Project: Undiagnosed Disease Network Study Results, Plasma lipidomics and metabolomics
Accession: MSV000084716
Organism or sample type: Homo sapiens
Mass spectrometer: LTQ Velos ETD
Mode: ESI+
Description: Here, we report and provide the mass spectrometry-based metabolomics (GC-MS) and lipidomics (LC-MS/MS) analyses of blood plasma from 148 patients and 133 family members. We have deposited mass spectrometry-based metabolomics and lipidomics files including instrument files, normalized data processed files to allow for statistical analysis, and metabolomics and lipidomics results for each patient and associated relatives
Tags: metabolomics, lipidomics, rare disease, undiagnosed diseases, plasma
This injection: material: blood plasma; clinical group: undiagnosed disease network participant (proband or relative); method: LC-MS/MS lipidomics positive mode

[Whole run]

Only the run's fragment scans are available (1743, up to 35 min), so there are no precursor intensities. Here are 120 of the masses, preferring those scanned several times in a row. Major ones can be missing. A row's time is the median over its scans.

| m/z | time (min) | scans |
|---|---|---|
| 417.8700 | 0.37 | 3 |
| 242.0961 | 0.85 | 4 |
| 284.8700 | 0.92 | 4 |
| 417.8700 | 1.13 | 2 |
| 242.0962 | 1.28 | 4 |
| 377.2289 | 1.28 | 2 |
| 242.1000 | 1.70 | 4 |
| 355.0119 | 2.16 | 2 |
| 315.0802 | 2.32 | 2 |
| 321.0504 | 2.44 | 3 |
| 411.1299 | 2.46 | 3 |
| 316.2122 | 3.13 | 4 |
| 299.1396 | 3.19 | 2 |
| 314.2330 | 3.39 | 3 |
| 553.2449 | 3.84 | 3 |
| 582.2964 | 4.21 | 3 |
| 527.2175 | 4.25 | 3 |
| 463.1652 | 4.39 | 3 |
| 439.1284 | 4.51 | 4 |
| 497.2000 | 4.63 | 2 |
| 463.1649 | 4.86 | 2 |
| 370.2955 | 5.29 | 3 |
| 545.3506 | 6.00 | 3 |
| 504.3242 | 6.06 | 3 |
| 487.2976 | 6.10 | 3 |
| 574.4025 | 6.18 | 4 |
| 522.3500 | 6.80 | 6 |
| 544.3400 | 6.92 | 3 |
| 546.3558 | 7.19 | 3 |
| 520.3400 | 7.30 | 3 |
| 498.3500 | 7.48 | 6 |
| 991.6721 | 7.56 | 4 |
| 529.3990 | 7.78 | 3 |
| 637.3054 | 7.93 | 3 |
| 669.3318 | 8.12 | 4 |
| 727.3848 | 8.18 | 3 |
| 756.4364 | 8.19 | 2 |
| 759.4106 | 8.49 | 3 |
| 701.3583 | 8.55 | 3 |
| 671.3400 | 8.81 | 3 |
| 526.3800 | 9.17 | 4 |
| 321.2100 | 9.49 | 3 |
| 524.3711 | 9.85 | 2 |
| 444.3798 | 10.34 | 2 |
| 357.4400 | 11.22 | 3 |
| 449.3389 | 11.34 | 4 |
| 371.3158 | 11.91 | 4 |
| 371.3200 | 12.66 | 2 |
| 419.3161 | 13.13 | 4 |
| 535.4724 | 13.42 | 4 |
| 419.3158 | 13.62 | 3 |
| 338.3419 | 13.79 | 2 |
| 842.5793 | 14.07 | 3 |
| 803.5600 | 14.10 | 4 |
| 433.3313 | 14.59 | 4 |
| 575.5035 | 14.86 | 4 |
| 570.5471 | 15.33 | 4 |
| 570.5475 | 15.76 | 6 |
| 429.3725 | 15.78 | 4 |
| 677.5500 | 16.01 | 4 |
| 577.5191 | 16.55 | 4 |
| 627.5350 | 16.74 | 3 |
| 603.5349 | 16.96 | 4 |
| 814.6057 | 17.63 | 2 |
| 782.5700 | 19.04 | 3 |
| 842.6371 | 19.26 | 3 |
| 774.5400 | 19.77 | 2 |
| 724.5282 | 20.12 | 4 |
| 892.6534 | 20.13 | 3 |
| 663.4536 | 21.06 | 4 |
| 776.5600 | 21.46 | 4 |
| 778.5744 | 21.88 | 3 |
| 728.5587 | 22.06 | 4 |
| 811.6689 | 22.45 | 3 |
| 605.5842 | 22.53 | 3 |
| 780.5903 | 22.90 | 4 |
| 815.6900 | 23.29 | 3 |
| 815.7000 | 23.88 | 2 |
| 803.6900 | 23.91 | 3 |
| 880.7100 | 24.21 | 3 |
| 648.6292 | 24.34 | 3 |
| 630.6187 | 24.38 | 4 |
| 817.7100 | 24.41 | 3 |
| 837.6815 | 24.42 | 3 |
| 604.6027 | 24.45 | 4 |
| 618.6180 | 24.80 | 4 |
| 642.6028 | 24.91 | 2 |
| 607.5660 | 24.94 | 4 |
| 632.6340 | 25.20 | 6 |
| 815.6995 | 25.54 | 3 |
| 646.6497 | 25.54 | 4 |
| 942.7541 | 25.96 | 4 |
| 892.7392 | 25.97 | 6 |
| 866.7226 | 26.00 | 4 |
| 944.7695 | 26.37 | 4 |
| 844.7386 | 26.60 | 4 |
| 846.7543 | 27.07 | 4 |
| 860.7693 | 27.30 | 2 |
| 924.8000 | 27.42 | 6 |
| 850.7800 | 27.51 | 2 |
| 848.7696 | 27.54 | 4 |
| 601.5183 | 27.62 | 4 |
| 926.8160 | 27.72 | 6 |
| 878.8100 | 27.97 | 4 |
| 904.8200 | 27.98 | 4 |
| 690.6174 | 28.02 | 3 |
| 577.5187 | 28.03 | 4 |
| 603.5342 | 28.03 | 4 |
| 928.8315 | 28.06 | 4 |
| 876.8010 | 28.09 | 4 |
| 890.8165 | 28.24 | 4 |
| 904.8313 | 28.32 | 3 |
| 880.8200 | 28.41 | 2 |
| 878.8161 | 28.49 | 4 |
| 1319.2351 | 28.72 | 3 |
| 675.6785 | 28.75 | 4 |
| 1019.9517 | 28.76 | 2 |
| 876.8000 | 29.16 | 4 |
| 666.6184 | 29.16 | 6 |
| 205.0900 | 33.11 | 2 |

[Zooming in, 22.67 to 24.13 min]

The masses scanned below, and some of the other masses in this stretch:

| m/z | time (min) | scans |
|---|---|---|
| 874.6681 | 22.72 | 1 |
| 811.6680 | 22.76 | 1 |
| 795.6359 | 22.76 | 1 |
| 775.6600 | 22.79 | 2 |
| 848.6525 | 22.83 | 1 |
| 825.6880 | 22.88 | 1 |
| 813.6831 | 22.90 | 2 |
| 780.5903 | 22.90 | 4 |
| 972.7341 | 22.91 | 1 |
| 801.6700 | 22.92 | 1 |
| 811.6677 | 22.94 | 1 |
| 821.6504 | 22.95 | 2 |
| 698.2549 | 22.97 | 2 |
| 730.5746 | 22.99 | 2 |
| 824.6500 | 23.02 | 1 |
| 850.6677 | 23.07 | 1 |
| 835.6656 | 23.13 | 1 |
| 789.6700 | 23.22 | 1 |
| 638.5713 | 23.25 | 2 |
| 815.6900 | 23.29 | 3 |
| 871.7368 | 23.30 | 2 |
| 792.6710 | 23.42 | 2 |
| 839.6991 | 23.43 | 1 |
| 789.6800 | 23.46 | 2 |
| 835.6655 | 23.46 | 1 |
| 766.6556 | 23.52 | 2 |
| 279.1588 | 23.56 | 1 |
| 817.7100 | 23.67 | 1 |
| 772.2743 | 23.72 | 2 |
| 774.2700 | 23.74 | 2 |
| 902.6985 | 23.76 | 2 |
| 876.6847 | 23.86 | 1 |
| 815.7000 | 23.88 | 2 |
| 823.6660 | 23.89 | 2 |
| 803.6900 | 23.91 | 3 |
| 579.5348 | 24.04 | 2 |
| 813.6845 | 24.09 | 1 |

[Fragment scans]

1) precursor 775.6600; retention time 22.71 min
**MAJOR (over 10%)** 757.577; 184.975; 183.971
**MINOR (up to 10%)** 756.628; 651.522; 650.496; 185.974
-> Tentative composition C44H90N2O6P+. The selected precursor is its M+2 isotope peak.

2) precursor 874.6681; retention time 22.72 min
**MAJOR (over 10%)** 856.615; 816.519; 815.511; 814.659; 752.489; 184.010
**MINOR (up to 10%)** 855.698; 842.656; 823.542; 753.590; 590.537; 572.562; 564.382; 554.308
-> Tentative composition C52H93NO7P+. A better scan would help confirm this. Much of the strong signal is not assigned to this ion.

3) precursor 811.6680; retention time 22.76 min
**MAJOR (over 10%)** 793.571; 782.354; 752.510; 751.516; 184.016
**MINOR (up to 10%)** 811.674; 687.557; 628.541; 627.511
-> Tentative composition C47H92N2O6P+. A better scan would help confirm this. Much of the strong signal is not assigned to this ion.

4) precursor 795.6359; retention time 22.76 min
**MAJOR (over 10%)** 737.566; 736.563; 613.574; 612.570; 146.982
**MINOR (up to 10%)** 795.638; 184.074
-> Ion C44H89N2NaO6P+, likely [M+Na]+ of C44H89N2O6P; structure open. Confidence 0.78.
Peak formulas, by exact mass:
- 146.982 = C2H5NaO4P+
- 736.563 = C41H80NNaO6P+
- 795.638 = C44H89N2NaO6P+ (precursor)

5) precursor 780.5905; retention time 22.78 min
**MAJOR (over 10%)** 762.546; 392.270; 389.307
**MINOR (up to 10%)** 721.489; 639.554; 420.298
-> Tentative composition C45H83NO7P+.
Peak formulas, by exact mass:
- 389.307 = C25H41O3+

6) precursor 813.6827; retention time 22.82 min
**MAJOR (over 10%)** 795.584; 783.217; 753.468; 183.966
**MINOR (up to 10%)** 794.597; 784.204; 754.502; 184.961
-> The ion is C47H94N2O6P+. A better scan would help confirm this.

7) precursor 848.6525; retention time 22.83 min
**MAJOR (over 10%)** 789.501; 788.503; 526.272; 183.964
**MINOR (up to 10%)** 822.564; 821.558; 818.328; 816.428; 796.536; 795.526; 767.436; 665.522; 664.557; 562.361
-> The ion is C50H91NO7P+. A better scan would help confirm this. Much of the strong signal is not assigned to this ion.

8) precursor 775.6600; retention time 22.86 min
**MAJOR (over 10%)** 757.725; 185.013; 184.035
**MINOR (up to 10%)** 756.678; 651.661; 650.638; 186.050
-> Tentative composition C44H90N2O6P+. The selected precursor is its M+2 isotope peak.

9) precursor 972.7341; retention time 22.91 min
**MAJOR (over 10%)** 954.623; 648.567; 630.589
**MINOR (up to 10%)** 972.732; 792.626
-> Tentative composition C54H102NO13+. A better scan would help confirm this. Much of the strong signal is not assigned to this ion.

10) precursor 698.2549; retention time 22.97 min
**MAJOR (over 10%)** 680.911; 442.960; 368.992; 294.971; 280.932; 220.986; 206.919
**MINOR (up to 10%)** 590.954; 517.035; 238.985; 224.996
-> Likely siloxane background ion. A better scan would help confirm this. Confidence 0.93.

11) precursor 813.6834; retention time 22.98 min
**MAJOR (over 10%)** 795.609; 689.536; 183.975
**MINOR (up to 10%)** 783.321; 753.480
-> Tentative composition C47H94N2O6P+. A better scan would help confirm this.

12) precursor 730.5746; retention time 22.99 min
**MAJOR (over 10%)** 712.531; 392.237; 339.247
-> Tentative composition C41H81NO7P+. A better scan would help confirm this.

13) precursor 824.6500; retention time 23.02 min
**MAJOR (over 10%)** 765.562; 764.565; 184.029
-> Tentative composition C48H91NO7P+. Confidence 0.82. Class: Glycerophospholipids. A better scan would help confirm this.
Peak formulas, by exact mass:
- 184.029 = C8H9O3P+•

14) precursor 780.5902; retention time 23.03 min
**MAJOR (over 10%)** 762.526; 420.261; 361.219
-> Tentative composition C45H83NO7P+. A better scan would help confirm this.

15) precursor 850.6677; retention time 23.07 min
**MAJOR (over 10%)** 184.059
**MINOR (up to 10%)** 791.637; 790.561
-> Tentative composition C50H93NO7P+. A better scan would help confirm this.

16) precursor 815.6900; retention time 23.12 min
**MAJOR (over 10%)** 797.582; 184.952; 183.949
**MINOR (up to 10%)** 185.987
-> Tentative composition C47H94N2O6P+. The selected precursor is its M+2 isotope peak.

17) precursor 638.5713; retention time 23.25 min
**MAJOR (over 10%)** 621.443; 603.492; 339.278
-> Tentative composition C39H76NO5+. Much of the strong signal is not assigned to this ion.

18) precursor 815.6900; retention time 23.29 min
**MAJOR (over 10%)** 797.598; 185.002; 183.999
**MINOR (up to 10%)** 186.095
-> Tentative composition C47H94N2O6P+. The selected precursor is its M+2 isotope peak.

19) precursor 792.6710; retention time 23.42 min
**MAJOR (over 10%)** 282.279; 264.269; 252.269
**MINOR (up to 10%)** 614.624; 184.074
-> Likely the lipid HexCer 42:2;O2 (C48H91NO8, [M+H-H2O]+). Confidence 0.82.
Peak formulas, by exact mass:
- 252.269 = C17H34N+
- 264.269 = C18H34N+
- 282.279 = C18H36NO+
- 614.624 = C42H80NO+

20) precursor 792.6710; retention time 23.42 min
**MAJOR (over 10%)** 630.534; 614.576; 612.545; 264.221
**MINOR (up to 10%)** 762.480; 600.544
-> Tentative composition C48H90NO7+. A better scan would help confirm this.

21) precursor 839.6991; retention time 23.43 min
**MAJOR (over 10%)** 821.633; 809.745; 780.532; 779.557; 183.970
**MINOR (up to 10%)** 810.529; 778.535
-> The ion is C49H96N2O6P+. A better scan would help confirm this. Much of the strong signal is not assigned to this ion.

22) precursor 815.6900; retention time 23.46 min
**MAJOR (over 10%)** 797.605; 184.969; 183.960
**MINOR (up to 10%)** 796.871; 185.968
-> Tentative composition C47H94N2O6P+. The selected precursor is its M+2 isotope peak.

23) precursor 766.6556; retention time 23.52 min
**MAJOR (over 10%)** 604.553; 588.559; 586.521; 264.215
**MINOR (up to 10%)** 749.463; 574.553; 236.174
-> The ion is C46H88NO7+. A better scan would help confirm this.

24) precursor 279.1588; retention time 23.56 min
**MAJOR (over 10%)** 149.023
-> Ion C16H23O4+, likely [M+H]+ of C16H22O4; structure open. Confidence 0.72.
Peak formulas, by exact mass:
- 149.023 = C8H5O3+
Possible structures for C16H22O4 [M+H]+ (probability):
- Dibutyl phthalate, CCCCOC(=O)c1ccccc1C(=O)OCCCC, p=0.29
- Diisobutyl phthalate, CC(C)COC(=O)c1ccccc1C(=O)OCC(C)C, p=0.07
- Octyl hydrogen phthalate, CCCCCCCCOC(=O)c1ccccc1C(=O)O, p=0.06
- none of these, p=0.58

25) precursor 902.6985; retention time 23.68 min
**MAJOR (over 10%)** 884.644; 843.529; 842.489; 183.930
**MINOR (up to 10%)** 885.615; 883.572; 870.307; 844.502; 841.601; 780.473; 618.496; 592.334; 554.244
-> Tentative composition C54H97NO7P+. A better scan would help confirm this. Much of the strong signal is not assigned to this ion.

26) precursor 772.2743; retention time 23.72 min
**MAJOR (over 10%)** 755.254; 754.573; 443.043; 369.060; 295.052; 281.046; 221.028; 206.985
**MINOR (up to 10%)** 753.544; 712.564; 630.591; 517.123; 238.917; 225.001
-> Likely siloxane background ion. A better scan would help confirm this. Confidence 0.93.

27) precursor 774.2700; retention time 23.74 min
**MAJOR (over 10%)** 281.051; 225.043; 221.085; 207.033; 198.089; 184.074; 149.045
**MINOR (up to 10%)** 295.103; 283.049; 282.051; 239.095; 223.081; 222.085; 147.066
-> Likely siloxane background ion. Confidence 0.95.

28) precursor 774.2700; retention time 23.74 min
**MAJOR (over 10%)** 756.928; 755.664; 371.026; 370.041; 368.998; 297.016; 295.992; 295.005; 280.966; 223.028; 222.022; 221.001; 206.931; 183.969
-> Likely siloxane background ion. A better scan would help confirm this. Confidence 0.93.

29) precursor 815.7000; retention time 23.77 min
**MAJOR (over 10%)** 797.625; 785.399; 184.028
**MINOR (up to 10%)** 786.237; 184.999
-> Tentatively the lipid SM 42:1;O2 (C47H95N2O6P, [M+H]+). Confidence 0.65.
Peak formulas, by exact mass:
- 184.999 = C7H6O4P+

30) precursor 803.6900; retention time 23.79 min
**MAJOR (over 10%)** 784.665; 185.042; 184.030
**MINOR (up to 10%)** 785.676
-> Tentative composition C46H94N2O6P+. The selected precursor is its M+2 isotope peak.

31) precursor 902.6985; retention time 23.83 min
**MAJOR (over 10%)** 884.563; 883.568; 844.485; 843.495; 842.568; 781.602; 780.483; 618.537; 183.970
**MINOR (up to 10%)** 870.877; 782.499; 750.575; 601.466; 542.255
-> Tentative composition C54H97NO7P+. A better scan would help confirm this. Much of the strong signal is not assigned to this ion.

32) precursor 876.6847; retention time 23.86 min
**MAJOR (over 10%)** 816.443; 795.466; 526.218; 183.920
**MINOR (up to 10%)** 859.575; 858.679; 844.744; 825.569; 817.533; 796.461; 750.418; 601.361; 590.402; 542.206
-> Tentative composition C52H95NO7P+. A better scan would help confirm this. Much of the strong signal is not assigned to this ion.

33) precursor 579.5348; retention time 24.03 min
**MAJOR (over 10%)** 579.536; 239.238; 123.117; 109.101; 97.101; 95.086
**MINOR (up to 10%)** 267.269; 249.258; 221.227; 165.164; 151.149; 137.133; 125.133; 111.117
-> Tentative composition C37H71O4+.
Peak formulas, by exact mass:
- 95.086 = C7H11+
- 97.101 = C7H13+
- 109.101 = C8H13+
- 111.117 = C8H15+
- 123.117 = C9H15+
- 125.133 = C9H17+
- 137.133 = C10H17+
- 151.149 = C11H19+
- 165.164 = C12H21+
- 221.227 = C16H29+
- 239.238 = C16H31O+
- 249.258 = C18H33+
- 267.269 = C18H35O+
- 579.536 = C37H71O4+ (precursor)

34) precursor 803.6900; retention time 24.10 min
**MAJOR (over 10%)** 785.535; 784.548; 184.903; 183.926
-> Tentative composition C46H94N2O6P+. The selected precursor is its M+2 isotope peak.

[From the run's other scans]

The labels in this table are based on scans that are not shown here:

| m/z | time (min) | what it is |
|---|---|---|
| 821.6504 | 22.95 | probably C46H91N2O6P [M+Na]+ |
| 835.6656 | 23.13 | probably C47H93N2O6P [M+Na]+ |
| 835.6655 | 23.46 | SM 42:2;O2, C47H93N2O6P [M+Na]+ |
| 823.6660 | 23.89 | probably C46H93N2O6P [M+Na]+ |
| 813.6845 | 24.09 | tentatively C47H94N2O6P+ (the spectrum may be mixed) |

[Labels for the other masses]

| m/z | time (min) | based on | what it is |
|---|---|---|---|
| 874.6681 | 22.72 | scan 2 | tentatively C52H93NO7P+ (the spectrum may be mixed) |
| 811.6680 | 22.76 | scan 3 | tentatively C47H92N2O6P+ (the spectrum may be mixed) |
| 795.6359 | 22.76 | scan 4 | probably C44H89N2O6P [M+Na]+ |
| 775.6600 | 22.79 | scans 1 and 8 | perhaps an isotope peak of C44H90N2O6P+ |
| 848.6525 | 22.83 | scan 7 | probably C50H91NO7P+ (the spectrum may be mixed) |
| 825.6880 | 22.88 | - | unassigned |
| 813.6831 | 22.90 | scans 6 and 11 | probably C47H94N2O6P+ |
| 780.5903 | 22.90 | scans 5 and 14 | tentatively C45H83NO7P+ |
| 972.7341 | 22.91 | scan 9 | tentatively C54H102NO13+ (the spectrum may be mixed) |
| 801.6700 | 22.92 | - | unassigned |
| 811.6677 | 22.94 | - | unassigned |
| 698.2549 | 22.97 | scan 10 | probably a siloxane background ion |
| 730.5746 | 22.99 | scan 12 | tentatively C41H81NO7P+ |
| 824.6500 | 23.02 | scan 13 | tentatively C48H91NO7P+ |
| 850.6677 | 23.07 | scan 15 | tentatively C50H93NO7P+ |
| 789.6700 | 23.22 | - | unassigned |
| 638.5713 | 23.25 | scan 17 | tentatively C39H76NO5+ (the spectrum may be mixed) |
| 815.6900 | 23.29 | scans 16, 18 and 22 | perhaps an isotope peak of C47H94N2O6P+ |
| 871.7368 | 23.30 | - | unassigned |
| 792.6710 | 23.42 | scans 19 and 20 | likely HexCer 42:2;O2, C48H91NO8 [M+H-H2O]+ |
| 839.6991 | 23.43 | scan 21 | probably C49H96N2O6P+ (the spectrum may be mixed) |
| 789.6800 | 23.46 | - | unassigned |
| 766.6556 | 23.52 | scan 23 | probably C46H88NO7+ |
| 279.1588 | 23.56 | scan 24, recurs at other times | probably C16H22O4 [M+H]+ (perhaps background, or a peak's tail) |
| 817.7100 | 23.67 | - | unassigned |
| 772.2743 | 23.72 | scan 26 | probably a siloxane background ion |
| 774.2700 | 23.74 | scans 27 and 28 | probably a siloxane background ion |
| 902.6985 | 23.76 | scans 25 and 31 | tentatively C54H97NO7P+ (the spectrum may be mixed) |
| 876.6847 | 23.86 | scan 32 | tentatively C52H95NO7P+ (the spectrum may be mixed) |
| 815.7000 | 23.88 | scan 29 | tentatively SM 42:1;O2, C47H95N2O6P [M+H]+ |
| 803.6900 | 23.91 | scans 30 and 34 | perhaps an isotope peak of C46H94N2O6P+ |
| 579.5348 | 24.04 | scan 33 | tentatively C37H71O4+ |